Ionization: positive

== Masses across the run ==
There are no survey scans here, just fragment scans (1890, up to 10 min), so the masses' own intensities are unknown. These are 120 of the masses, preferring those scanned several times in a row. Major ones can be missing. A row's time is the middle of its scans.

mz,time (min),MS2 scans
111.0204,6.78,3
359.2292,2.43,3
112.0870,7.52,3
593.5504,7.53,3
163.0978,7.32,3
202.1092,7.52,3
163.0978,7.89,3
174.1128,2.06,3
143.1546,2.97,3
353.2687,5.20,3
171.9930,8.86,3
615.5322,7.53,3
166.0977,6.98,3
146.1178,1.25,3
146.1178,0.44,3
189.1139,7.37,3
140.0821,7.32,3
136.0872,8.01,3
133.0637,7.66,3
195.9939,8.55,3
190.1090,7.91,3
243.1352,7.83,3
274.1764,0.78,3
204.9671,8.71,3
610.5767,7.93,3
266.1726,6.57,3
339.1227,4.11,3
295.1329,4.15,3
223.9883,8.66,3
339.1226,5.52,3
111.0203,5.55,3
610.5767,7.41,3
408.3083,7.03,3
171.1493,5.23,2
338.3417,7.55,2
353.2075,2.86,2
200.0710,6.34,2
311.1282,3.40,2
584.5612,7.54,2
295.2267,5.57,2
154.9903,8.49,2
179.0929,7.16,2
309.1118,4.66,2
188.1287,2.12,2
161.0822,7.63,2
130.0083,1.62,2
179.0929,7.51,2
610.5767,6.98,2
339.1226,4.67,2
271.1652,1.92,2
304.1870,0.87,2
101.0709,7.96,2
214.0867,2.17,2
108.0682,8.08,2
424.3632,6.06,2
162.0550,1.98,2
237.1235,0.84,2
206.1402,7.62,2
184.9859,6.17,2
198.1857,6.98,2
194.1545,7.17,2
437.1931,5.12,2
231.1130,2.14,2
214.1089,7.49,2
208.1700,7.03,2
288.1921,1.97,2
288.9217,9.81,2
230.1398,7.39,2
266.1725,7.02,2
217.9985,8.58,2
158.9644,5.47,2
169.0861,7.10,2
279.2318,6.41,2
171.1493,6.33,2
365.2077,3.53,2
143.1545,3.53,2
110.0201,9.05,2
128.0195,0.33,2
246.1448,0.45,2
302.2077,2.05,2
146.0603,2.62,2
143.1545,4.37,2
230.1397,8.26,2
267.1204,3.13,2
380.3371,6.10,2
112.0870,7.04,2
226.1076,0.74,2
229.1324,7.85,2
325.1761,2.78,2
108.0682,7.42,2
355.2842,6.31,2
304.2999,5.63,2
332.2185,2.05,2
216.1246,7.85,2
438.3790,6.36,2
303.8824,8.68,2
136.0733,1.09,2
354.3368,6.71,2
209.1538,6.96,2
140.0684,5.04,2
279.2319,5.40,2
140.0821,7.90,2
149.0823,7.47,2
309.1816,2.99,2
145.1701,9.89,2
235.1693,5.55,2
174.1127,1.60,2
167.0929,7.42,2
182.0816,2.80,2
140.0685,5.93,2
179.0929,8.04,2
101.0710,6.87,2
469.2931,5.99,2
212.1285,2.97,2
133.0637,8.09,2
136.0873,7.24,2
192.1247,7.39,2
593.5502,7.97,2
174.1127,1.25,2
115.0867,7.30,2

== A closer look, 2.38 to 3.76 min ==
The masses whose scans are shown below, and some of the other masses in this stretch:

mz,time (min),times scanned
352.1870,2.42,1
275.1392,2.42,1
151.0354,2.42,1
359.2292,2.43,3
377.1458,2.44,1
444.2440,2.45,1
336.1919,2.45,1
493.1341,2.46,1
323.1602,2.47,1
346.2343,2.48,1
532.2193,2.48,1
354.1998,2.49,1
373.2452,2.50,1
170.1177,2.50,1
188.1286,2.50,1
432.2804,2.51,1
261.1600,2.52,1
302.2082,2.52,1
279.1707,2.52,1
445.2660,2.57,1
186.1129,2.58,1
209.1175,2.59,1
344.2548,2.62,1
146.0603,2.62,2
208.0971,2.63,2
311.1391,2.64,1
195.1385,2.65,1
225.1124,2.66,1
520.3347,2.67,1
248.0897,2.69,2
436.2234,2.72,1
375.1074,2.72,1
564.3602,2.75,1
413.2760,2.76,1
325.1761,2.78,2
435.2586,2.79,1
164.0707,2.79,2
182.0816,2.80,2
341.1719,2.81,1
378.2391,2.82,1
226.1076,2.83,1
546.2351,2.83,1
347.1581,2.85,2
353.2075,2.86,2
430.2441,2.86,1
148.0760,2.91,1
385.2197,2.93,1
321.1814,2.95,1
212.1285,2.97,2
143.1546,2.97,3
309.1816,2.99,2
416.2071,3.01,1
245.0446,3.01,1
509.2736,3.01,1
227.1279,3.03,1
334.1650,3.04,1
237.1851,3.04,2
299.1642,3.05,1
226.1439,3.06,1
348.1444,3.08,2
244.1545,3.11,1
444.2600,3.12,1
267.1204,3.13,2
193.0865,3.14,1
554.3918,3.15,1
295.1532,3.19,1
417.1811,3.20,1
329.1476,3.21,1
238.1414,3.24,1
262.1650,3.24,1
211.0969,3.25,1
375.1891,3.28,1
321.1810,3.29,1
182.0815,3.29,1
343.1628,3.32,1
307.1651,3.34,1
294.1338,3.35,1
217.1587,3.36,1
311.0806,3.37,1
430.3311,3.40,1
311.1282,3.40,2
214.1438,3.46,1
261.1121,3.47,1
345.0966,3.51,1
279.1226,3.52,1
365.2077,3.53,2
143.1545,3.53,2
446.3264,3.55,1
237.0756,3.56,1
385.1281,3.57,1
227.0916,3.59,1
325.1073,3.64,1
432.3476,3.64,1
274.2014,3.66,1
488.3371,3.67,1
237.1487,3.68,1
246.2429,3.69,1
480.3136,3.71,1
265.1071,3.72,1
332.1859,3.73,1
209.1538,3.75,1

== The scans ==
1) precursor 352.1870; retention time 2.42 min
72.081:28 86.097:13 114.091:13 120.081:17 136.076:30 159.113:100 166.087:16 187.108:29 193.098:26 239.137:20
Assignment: Tentatively Val-Ser-Phe, CC(C)C(N)C(=O)NC(CO)C(=O)NC(Cc1ccccc1)C(=O)O or a related isomer (C17H25N3O5, [M+H]+).
Peak assignments:
  193.098: C10H13N2O2+
  187.108: C8H15N2O3+
  166.087: C9H12NO2+
  159.113: C7H15N2O2+
  136.076: C8H10NO+
  120.081: C8H10N+
  114.091: C6H12NO+
  86.097: C5H12N+
  72.081: C4H10N+

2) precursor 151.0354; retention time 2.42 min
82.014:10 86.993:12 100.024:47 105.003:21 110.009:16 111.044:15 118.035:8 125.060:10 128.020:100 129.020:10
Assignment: Probably not a sample metabolite as such: magnesium adduct ion, MgC5H7N2O2+.

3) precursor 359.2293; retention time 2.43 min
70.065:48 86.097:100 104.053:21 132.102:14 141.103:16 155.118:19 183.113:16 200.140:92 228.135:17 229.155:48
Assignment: Tentatively Asn-Leu-Ile, CCC(C)C(NC(=O)C(CC(C)C)NC(=O)C(N)CC(N)=O)C(=O)O or a related isomer (C16H30N4O5, [M+H]+). Likely class: Polypeptides.
Peak assignments:
  229.155: C11H21N2O3+
  228.135: C10H18N3O3+
  200.140: C9H18N3O2+
  183.113: C9H15N2O2+
  155.118: C8H15N2O+
  141.103: C7H13N2O+
  132.102: C6H14NO2+
  86.097: C5H12N+
  70.065: C4H8N+

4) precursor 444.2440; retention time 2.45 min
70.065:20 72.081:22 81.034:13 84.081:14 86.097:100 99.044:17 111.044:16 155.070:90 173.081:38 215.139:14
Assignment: Composition C18H38NO11+; not identified further. Likely class: Organooxygen compounds.
Peak assignments:
  173.081: C8H13O4+
  155.070: C8H11O3+
  111.044: C6H7O2+
  99.044: C5H7O2+
  81.034: C5H5O+

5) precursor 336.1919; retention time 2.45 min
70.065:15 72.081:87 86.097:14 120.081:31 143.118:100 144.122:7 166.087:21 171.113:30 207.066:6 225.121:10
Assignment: Tentatively Ala-Val-Phe, CC(N)C(=O)NC(C(=O)NC(Cc1ccccc1)C(=O)O)C(C)C or a related isomer (C17H25N3O4, [M+H]+). Likely class: Polypeptides.
Peak assignments:
  207.066: C11H11O4+
  171.113: C8H15N2O2+
  166.087: C9H12NO2+
  143.118: C7H15N2O+
  120.081: C8H10N+
  86.097: C5H12N+
  72.081: C4H10N+
  70.065: C4H8N+
Structure candidates for C17H25N3O4 [M+H]+, most likely first:
  Ala-Val-Phe, CC(N)C(=O)NC(C(=O)NC(Cc1ccccc1)C(=O)O)C(C)C 25%
  Val-Ala-Phe, CC(NC(=O)C(N)C(C)C)C(=O)NC(Cc1ccccc1)C(=O)O 7%
  not listed 68%

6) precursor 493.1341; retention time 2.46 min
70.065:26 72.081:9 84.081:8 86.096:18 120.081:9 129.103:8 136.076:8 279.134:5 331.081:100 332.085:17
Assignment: Precursor loses C6H10O5 to 331.081. Low-mass fragments fit 136.076 C8H10NO+, 129.103 C6H13N2O+, 120.081 C8H10N+, 86.096 C5H12N+, 84.081 C5H10N+, 72.081 C4H10N+, 70.065 C4H8N+.

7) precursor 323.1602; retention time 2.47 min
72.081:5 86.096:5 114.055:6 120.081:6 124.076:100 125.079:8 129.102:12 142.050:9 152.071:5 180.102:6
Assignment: Tentative composition C16H23N2O5+. A better scan would help confirm this.
Peak assignments:
  180.102: C10H14NO2+
  152.071: C8H10NO2+
  142.050: C6H8NO3+
  129.102: C6H13N2O+
  124.076: C7H10NO+
  120.081: C8H10N+
  114.055: C5H8NO2+
  86.096: C5H12N+
  72.081: C4H10N+

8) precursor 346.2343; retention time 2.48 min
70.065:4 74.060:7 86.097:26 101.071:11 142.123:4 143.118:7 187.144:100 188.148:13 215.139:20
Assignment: C16H32N3O5+; most likely C16H31N3O5 as [M+H]+. No structure assigned.
Peak assignments:
  215.139: C10H19N2O3+
  187.144: C9H19N2O2+
  143.118: C7H15N2O+
  142.123: C8H16NO+
  101.071: C4H9N2O+
  86.097: C5H12N+
  74.060: C3H8NO+
  70.065: C4H8N+
Structure candidates for C16H31N3O5 [M+H]+, most likely first:
  Thr-Ile-Ile, CCC(C)C(NC(=O)C(NC(=O)C(N)C(C)O)C(C)CC)C(=O)O 13%
  Thr-Ile-Leu, CCC(C)C(NC(=O)C(N)C(C)O)C(=O)NC(CC(C)C)C(=O)O 7%
  Thr-Leu-Ile, CCC(C)C(NC(=O)C(CC(C)C)NC(=O)C(N)C(C)O)C(=O)O 5%
  not listed 75%

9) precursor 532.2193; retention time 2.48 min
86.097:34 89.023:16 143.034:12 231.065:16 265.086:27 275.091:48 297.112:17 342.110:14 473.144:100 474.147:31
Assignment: Low-mass fragments fit 143.034 C6H7O4+, 89.023 C3H5O3+, 86.097 C5H12N+.

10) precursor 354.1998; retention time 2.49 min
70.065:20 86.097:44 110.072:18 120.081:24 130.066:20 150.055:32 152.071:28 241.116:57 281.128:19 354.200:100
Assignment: Tentative composition C15H29N3NaO5+. Another ion of the same compound would help confirm this.
Peak assignments:
  354.200: C15H29N3NaO5+ precursor
  241.116: C9H18N2NaO4+
  152.071: C8H10NO2+
  150.055: C8H8NO2+
  130.066: C9H8N+
  120.081: C8H10N+
  110.072: C5H8N3+
  86.097: C5H12N+
  70.065: C4H8N+

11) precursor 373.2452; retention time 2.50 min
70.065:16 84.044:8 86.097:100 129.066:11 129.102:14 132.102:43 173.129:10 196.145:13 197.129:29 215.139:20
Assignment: C17H33N4O5+; most likely C17H32N4O5 as [M+H]+. No structure assigned.
Peak assignments:
  215.139: C10H19N2O3+
  197.129: C10H17N2O2+
  196.145: C10H18N3O+
  173.129: C8H17N2O2+
  132.102: C6H14NO2+
  129.102: C6H13N2O+
  129.066: C5H9N2O2+
  86.097: C5H12N+
  84.044: C4H6NO+
  70.065: C4H8N+
Structure candidates for C17H32N4O5 [M+H]+, most likely first:
  Gln-Ile-Leu, CCC(C)C(NC(=O)C(N)CCC(N)=O)C(=O)NC(CC(C)C)C(=O)O 8%
  Gln-Leu-Ile, CCC(C)C(NC(=O)C(CC(C)C)NC(=O)C(N)CCC(N)=O)C(=O)O 5%
  Gln-Leu-Leu, CC(C)CC(NC(=O)C(CC(C)C)NC(=O)C(N)CCC(N)=O)C(=O)O 5%
  not listed 82%

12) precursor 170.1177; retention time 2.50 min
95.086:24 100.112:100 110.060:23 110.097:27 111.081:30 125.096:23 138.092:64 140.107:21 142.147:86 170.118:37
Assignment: C9H16NO2+; most likely C9H15NO2 as [M+H]+. No structure assigned.
Peak assignments:
  170.118: C9H16NO2+ precursor
  140.107: C8H14NO+ (CH2O lost)
  138.092: C8H12NO+ (CH4O lost)
  125.096: C8H13O+ (CH3NO lost)
  111.081: C7H11O+ (C2H5NO lost)
  110.097: C7H12N+ (C2H4O2 lost)
  110.060: C6H8NO+ (C3H8O lost)
  100.112: C6H14N+ (C3H2O2 lost)
  95.086: C7H11+ (C2H5NO2 lost)

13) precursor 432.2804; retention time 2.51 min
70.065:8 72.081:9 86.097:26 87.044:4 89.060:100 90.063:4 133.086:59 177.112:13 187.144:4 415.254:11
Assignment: Composition C18H42NO10+; not identified further. Likely class: Organooxygen compounds.
Peak assignments:
  415.254: C18H39O10+ (NH3 lost)
  177.112: C8H17O4+
  133.086: C6H13O3+
  89.060: C4H9O2+
  87.044: C4H7O2+

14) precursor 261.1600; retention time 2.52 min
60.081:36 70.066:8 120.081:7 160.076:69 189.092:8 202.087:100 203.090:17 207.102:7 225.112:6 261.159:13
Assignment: Tentatively COC(=O)C(Cc1c[nH]c2ccccc12)[N+](C)(C)C (C15H21N2O2, [M]+). Likely class: Carboxylic acids and derivatives.
Peak assignments:
  261.159: C15H21N2O2+ precursor
  202.087: C12H12NO2+ (C3H9N lost)
  189.092: C12H13O2+ (C3H8N2 lost)
  160.076: C10H10NO+
  120.081: C8H10N+
  70.066: C4H8N+
  60.081: C3H10N+
Structure candidates for C15H21N2O2 [M]+, most likely first:
  COC(=O)C(Cc1c[nH]c2ccccc12)[N+](C)(C)C 69%
  not listed 31%

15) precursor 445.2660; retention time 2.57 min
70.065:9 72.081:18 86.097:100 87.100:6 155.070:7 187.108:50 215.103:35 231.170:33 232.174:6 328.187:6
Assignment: C20H37N4O7+; most likely C20H36N4O7 as [M+H]+. No structure assigned. Likely class: Polypeptides.
Peak assignments:
  328.187: C15H26N3O5+
  231.170: C11H23N2O3+
  215.103: C9H15N2O4+
  187.108: C8H15N2O3+
  155.070: C8H11O3+
  86.097: C5H12N+
  72.081: C4H10N+
  70.065: C4H8N+
Structure candidates for C20H36N4O7 [M+H]+, most likely first:
  CC(C)CC(NC(=O)C(NC(=O)C(N)CC(=O)O)C(C)C)C(=O)NC(C(=O)O)C(C)C (in silico) 16%
  CCC(C)C(NC(=O)C(NC(=O)C(N)CC(=O)O)C(C)C)C(=O)NC(C(=O)O)C(C)C (in silico) 3%
  not listed 81%

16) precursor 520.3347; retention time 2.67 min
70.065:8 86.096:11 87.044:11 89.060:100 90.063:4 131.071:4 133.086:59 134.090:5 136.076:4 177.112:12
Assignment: Composition C22H50NO12+; not identified further.
Peak assignments:
  177.112: C8H17O4+
  133.086: C6H13O3+
  131.071: C6H11O3+
  89.060: C4H9O2+
  87.044: C4H7O2+

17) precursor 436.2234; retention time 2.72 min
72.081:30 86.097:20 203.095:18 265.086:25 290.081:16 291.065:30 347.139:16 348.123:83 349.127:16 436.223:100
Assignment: C25H30N3O4+; most likely C25H29N3O4 as [M+H]+. No structure assigned.
Peak assignments:
  436.223: C25H30N3O4+ precursor
  348.123: C21H18NO4+ (C4H12N2 lost)
  347.139: C21H19N2O3+ (C4H11NO lost)
  291.065: C18H11O4+
  290.081: C18H12NO3+
  265.086: C17H13O3+
  203.095: C12H13NO2+•
  86.097: C5H12N+
  72.081: C4H10N+
Structure candidates for C25H29N3O4 [M+H]+, most likely first:
  Cadabicine, O=C1C=Cc2ccc(O)c(c2)Oc2ccc(cc2)C=CC(=O)NCCCNCCCCN1 28%
  O=C1C=Cc2ccc(cc2)Oc2cc(ccc2O)C=CC(=O)NCCCNCCCCN1 (in silico) 8%
  not listed 64%

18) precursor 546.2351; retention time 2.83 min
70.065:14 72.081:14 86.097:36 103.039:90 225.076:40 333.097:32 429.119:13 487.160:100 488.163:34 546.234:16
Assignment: Low-mass fragments fit 103.039 C4H7O3+, 86.097 C5H12N+, 72.081 C4H10N+, 70.065 C4H8N+. Candidate ion formulas, none certain: C28H36NO10+, score 0.18.

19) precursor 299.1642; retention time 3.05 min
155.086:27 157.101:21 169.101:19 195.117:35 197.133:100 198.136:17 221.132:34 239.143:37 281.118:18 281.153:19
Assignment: Composition C19H23O3+; not identified further.
Peak assignments:
  281.153: C19H21O2+ (H2O lost)
  239.143: C17H19O+ (C2H4O2 lost)
  221.132: C17H17+ (C2H6O3 lost)
  197.133: C15H17+
  195.117: C15H15+
  169.101: C13H13+
  157.101: C12H13+
  155.086: C12H11+

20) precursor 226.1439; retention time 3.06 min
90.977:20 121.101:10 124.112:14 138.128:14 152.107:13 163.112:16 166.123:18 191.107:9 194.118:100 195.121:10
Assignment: Composition C12H20NO3+; not identified further.
Peak assignments:
  194.118: C11H16NO2+ (CH4O lost)
  191.107: C12H15O2+ (H2O + NH3 lost)
  166.123: C10H16NO+ (C2H4O2 lost)
  163.112: C11H15O+ (CH5NO2 lost)
  152.107: C9H14NO+ (C3H6O2 lost)
  138.128: C9H16N+ (C3H4O3 lost)
  124.112: C8H14N+
  121.101: C9H13+

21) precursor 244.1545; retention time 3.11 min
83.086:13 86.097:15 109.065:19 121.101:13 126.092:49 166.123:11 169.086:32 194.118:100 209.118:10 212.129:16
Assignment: Composition C12H22NO4+; not identified further.
Peak assignments:
  212.129: C11H18NO3+ (CH4O lost)
  209.118: C12H17O3+ (H2O + NH3 lost)
  194.118: C11H16NO2+
  169.086: C9H13O3+ (C3H9NO lost)
  166.123: C10H16NO+ (C2H6O3 lost)
  126.092: C7H12NO+
  121.101: C9H13+
  109.065: C7H9O+
  86.097: C5H12N+
  83.086: C6H11+

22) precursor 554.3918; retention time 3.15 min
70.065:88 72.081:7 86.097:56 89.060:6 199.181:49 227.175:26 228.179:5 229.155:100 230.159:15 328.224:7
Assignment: C28H52N5O6+; most likely C28H51N5O6 as [M+H]+. No structure assigned. Likely class: Polypeptides.
Peak assignments:
  328.224: C16H30N3O4+
  229.155: C11H21N2O3+
  227.175: C12H23N2O2+
  199.181: C11H23N2O+
  86.097: C5H12N+
  72.081: C4H10N+
  70.065: C4H8N+

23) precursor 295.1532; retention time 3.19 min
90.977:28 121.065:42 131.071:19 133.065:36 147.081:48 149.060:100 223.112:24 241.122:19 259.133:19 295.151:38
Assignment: Composition C16H23O5+; not identified further.
Peak assignments:
  295.151: C16H23O5+ precursor
  259.133: C16H19O3+ (2 H2O lost)
  241.122: C16H17O2+ (3 H2O lost)
  223.112: C16H15O+
  149.060: C9H9O2+
  147.081: C10H11O+
  133.065: C9H9O+
  131.071: C6H11O3+
  121.065: C8H9O+

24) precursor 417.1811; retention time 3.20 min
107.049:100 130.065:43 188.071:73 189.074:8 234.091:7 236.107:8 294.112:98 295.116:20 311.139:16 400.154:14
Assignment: C25H25N2O4+; most likely C25H24N2O4 as [M+H]+. No structure assigned.
Peak assignments:
  400.154: C25H22NO4+ (NH3 lost)
  311.139: C18H19N2O3+
  294.112: C18H16NO3+
  236.107: C16H14NO+
  234.091: C16H12NO+
  188.071: C11H10NO2+
  130.065: C9H8N+
  107.049: C7H7O+

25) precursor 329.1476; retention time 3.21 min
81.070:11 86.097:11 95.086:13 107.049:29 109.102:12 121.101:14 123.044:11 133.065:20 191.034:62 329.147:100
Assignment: Composition C16H22N2NaO4+; not identified further. Another ion of the same compound would help confirm this.
Peak assignments:
  329.147: C16H22N2NaO4+ precursor
  191.034: C10H7O4+
  133.065: C9H9O+
  123.044: C7H7O2+
  121.101: C9H13+
  109.102: C8H13+
  107.049: C7H7O+
  95.086: C7H11+
  86.097: C5H12N+
  81.070: C6H9+

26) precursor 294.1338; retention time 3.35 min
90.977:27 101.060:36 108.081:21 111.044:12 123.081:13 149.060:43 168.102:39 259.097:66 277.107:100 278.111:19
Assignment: Composition C15H20NO5+; not identified further.
Peak assignments:
  277.107: C15H17O5+ (NH3 lost)
  259.097: C15H15O4+ (H2O + NH3 lost)
  168.102: C9H14NO2+
  149.060: C9H9O2+
  123.081: C8H11O+
  111.044: C6H7O2+
  101.060: C5H9O2+

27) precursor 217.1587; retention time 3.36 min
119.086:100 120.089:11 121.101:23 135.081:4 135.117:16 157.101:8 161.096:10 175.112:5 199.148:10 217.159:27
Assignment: Composition C15H21O+; not identified further. Likely class: Prenol lipids.
Peak assignments:
  217.159: C15H21O+ precursor
  199.148: C15H19+ (H2O lost)
  175.112: C12H15O+ (C3H6 lost)
  161.096: C11H13O+ (C4H8 lost)
  157.101: C12H13+ (C3H8O lost)
  135.117: C10H15+ (C5H6O lost)
  135.081: C9H11O+ (C6H10 lost)
  121.101: C9H13+ (C6H8O lost)
  119.086: C9H11+ (C6H10O lost)

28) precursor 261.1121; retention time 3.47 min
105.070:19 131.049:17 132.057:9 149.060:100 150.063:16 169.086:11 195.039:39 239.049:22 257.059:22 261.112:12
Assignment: Composition C15H17O4+; not identified further.
Peak assignments:
  261.112: C15H17O4+ precursor
  169.086: C9H13O3+ (C6H4O lost)
  149.060: C9H9O2+
  131.049: C9H7O+
  105.070: C8H9+

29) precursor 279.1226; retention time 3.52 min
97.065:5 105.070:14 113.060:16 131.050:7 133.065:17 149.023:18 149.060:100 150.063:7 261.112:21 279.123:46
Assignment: Composition C15H19O5+; not identified further.
Peak assignments:
  279.123: C15H19O5+ precursor
  261.112: C15H17O4+ (H2O lost)
  149.060: C9H9O2+
  149.023: C8H5O3+
  133.065: C9H9O+
  131.050: C9H7O+
  113.060: C6H9O2+
  105.070: C8H9+
  97.065: C6H9O+

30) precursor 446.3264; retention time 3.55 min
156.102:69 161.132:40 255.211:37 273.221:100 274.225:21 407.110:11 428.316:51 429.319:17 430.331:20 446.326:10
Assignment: Composition C27H44NO4+; not identified further. Likely class: Steroids and steroid derivatives.
Peak assignments:
  446.326: C27H44NO4+ precursor
  428.316: C27H42NO3+ (H2O lost)
  273.221: C19H29O+
  255.211: C19H27+
  161.132: C12H17+
  156.102: C8H14NO2+

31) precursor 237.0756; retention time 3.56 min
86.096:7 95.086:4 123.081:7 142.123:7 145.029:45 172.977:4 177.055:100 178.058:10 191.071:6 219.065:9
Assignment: C12H13O5+; most likely C12H12O5 as [M+H]+. No structure assigned.
Peak assignments:
  219.065: C12H11O4+ (H2O lost)
  191.071: C11H11O3+ (CH2O2 lost)
  177.055: C10H9O3+ (C2H4O2 lost)
  145.029: C9H5O2+ (C3H8O3 lost)
  123.081: C8H11O+

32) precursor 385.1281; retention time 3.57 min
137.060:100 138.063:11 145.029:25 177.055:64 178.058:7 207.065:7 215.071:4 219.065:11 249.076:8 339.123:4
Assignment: C21H21O7+; most likely C21H20O7 as [M+H]+. No structure assigned.
Peak assignments:
  249.076: C13H13O5+
  219.065: C12H11O4+
  215.071: C13H11O3+
  207.065: C11H11O4+
  177.055: C10H9O3+
  145.029: C9H5O2+
  137.060: C8H9O2+

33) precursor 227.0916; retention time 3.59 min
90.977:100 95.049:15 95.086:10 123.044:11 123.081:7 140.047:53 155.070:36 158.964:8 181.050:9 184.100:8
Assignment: C11H15O5+; most likely C11H14O5 as [M+H]+. No structure assigned. Likely class: Benzene and substituted derivatives.
Peak assignments:
  181.050: C9H9O4+ (C2H6O lost)
  155.070: C8H11O3+ (C3H4O2 lost)
  140.047: C7H8O3+•
  123.081: C8H11O+
  123.044: C7H7O2+
  95.086: C7H11+
  95.049: C6H7O+
Structure candidates for C11H14O5 [M+H]+, most likely first:
  ethyl 4-hydroxy-3,5-dimethoxybenzoate, CCOC(=O)c1cc(OC)c(O)c(OC)c1 48%
  not listed 52%

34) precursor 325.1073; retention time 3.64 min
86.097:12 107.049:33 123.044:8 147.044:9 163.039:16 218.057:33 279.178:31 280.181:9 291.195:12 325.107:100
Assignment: Low-mass fragments fit 123.044 C7H7O2+, 107.049 C7H7O+, 86.097 C5H12N+.

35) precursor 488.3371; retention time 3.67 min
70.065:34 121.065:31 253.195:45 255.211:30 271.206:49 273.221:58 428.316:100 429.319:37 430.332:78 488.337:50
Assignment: Composition C29H46NO5+; not identified further.
Peak assignments:
  488.337: C29H46NO5+ precursor
  430.332: C27H44NO3+ (C2H2O2 lost)
  428.316: C27H42NO3+ (C2H4O2 lost)
  273.221: C19H29O+
  271.206: C19H27O+
  255.211: C19H27+
  253.195: C19H25+
  121.065: C8H9O+
  70.065: C4H8N+

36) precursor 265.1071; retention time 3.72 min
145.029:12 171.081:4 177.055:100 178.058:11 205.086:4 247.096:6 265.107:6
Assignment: Composition C14H17O5+; not identified further. Likely class: Cinnamic acids and derivatives.
Peak assignments:
  265.107: C14H17O5+ precursor
  247.096: C14H15O4+ (H2O lost)
  205.086: C12H13O3+ (C2H4O2 lost)
  177.055: C10H9O3+ (C4H8O2 lost)
  171.081: C12H11O+ (C2H6O4 lost)
  145.029: C9H5O2+

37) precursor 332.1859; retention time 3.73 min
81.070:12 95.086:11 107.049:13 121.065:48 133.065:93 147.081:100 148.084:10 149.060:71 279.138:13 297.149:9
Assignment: C19H26NO4+; most likely C19H22O4 as [M+NH4]+. No structure assigned. Likely class: Diarylheptanoids.
Peak assignments:
  297.149: C19H21O3+ (H2O + NH3 lost)
  279.138: C19H19O2+ (2 H2O + NH3 lost)
  149.060: C9H9O2+
  147.081: C10H11O+
  133.065: C9H9O+
  121.065: C8H9O+
  107.049: C7H7O+
  95.086: C7H11+
  81.070: C6H9+

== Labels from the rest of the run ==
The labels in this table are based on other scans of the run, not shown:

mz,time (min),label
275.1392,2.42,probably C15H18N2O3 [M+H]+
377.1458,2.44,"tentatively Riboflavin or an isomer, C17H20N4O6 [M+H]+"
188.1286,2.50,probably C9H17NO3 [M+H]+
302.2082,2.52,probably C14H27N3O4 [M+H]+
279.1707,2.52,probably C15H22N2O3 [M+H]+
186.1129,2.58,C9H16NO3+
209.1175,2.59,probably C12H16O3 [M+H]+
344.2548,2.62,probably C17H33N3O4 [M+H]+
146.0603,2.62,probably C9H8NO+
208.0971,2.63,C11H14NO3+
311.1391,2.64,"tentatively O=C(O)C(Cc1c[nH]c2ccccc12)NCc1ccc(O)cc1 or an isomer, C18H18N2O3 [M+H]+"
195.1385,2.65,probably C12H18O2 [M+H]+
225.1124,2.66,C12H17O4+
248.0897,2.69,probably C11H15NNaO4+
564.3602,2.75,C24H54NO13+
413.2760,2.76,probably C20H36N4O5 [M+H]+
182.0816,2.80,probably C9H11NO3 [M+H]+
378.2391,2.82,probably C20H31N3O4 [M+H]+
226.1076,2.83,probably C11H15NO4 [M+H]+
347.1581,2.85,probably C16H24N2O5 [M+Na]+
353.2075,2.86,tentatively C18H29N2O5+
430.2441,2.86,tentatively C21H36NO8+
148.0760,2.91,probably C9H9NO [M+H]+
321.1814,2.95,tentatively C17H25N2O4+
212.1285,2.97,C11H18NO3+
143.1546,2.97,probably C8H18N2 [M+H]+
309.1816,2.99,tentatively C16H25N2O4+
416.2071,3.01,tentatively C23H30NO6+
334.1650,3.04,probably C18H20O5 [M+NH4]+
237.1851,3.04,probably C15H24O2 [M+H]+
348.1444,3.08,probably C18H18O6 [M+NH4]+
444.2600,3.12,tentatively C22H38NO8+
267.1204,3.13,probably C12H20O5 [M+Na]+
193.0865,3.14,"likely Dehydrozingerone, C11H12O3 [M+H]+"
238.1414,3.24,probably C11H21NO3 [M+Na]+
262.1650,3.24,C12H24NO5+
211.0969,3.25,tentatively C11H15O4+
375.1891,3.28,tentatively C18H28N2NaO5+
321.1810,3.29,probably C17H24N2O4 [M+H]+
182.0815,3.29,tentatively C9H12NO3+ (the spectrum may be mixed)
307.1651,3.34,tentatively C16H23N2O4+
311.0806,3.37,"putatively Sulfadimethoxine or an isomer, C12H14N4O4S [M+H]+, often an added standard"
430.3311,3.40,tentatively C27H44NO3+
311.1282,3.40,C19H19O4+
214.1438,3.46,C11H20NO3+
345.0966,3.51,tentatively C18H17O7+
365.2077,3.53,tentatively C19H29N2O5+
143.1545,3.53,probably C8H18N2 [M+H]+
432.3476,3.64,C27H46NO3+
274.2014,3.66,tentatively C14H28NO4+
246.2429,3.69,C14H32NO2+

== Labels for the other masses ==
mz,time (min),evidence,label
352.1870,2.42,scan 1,"tentatively Val-Ser-Phe or an isomer, C17H25N3O5 [M+H]+"
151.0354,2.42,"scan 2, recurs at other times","probably a magnesium adduct ion (perhaps background, or a peak's tail)"
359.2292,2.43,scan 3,"tentatively Asn-Leu-Ile or an isomer, C16H30N4O5 [M+H]+"
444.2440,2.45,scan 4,C18H38NO11+
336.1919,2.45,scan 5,"tentatively Ala-Val-Phe or an isomer, C17H25N3O4 [M+H]+"
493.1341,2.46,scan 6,unknown
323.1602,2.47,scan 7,tentatively C16H23N2O5+
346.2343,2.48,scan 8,probably C16H31N3O5 [M+H]+
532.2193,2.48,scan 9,unknown
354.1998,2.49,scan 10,tentatively C15H29N3NaO5+
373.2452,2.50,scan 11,probably C17H32N4O5 [M+H]+
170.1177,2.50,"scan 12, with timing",probably [M+H-H2O]+ of the molecule that gives 188.1286 (C9H17NO3)
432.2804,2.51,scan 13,C18H42NO10+
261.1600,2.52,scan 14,"tentatively COC(=O)C(Cc1c[nH]c2ccccc12)[N+](C)(C)C, C15H21N2O2 [M]+"
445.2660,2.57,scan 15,probably C20H36N4O7 [M+H]+
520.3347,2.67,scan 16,C22H50NO12+
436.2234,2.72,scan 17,probably C25H29N3O4 [M+H]+
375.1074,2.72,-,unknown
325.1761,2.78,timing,probably [M+H]+ of the molecule that gives 347.1581 (C16H24N2O5)
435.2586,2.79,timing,probably [M+Na]+ of the molecule that gives 413.2760 (C20H36N4O5)
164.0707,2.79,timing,probably [M+H-H2O]+ of the molecule that gives 182.0816 (C9H11NO3)
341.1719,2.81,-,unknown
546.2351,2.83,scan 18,unknown
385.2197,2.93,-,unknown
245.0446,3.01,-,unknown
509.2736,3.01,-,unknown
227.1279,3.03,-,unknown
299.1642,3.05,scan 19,C19H23O3+
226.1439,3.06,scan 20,C12H20NO3+
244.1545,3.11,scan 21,C12H22NO4+
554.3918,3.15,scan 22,probably C28H51N5O6 [M+H]+
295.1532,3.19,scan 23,C16H23O5+
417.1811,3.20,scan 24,probably C25H24N2O4 [M+H]+
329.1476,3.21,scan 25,probably C16H22N2NaO4+
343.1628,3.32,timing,probably [M+Na]+ of the molecule that gives 321.1810 (C17H24N2O4)
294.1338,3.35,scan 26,C15H20NO5+
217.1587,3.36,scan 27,C15H21O+
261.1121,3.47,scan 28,C15H17O4+
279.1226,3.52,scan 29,C15H19O5+
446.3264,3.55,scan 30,C27H44NO4+
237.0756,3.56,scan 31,probably C12H12O5 [M+H]+
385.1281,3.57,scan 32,probably C21H20O7 [M+H]+
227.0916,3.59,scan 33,probably C11H14O5 [M+H]+
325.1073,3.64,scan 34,unknown
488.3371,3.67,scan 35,C29H46NO5+
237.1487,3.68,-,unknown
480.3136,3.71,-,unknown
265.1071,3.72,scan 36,C14H17O5+
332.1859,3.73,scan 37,probably C19H22O4 [M+NH4]+
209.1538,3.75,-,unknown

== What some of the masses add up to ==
- At 2.50 min, 2 masses probably come from one molecule, C9H17NO3: 188.1286 [M+H]+ and 170.1177 [M+H-H2O]+.
- At 2.76 min, 2 masses probably come from one molecule, C20H36N4O5: 413.2760 [M+H]+ and 435.2586 [M+Na]+.
- At 2.80 min, 2 masses probably come from one molecule, C9H11NO3: 182.0816 [M+H]+ and 164.0707 [M+H-H2O]+.
- At 2.85 min, 2 masses probably come from one molecule, C16H24N2O5: 347.1581 [M+Na]+ and 325.1761 [M+H]+.
- At 3.29 min, 2 masses probably come from one molecule, C17H24N2O4: 321.1810 [M+H]+ and 343.1628 [M+Na]+.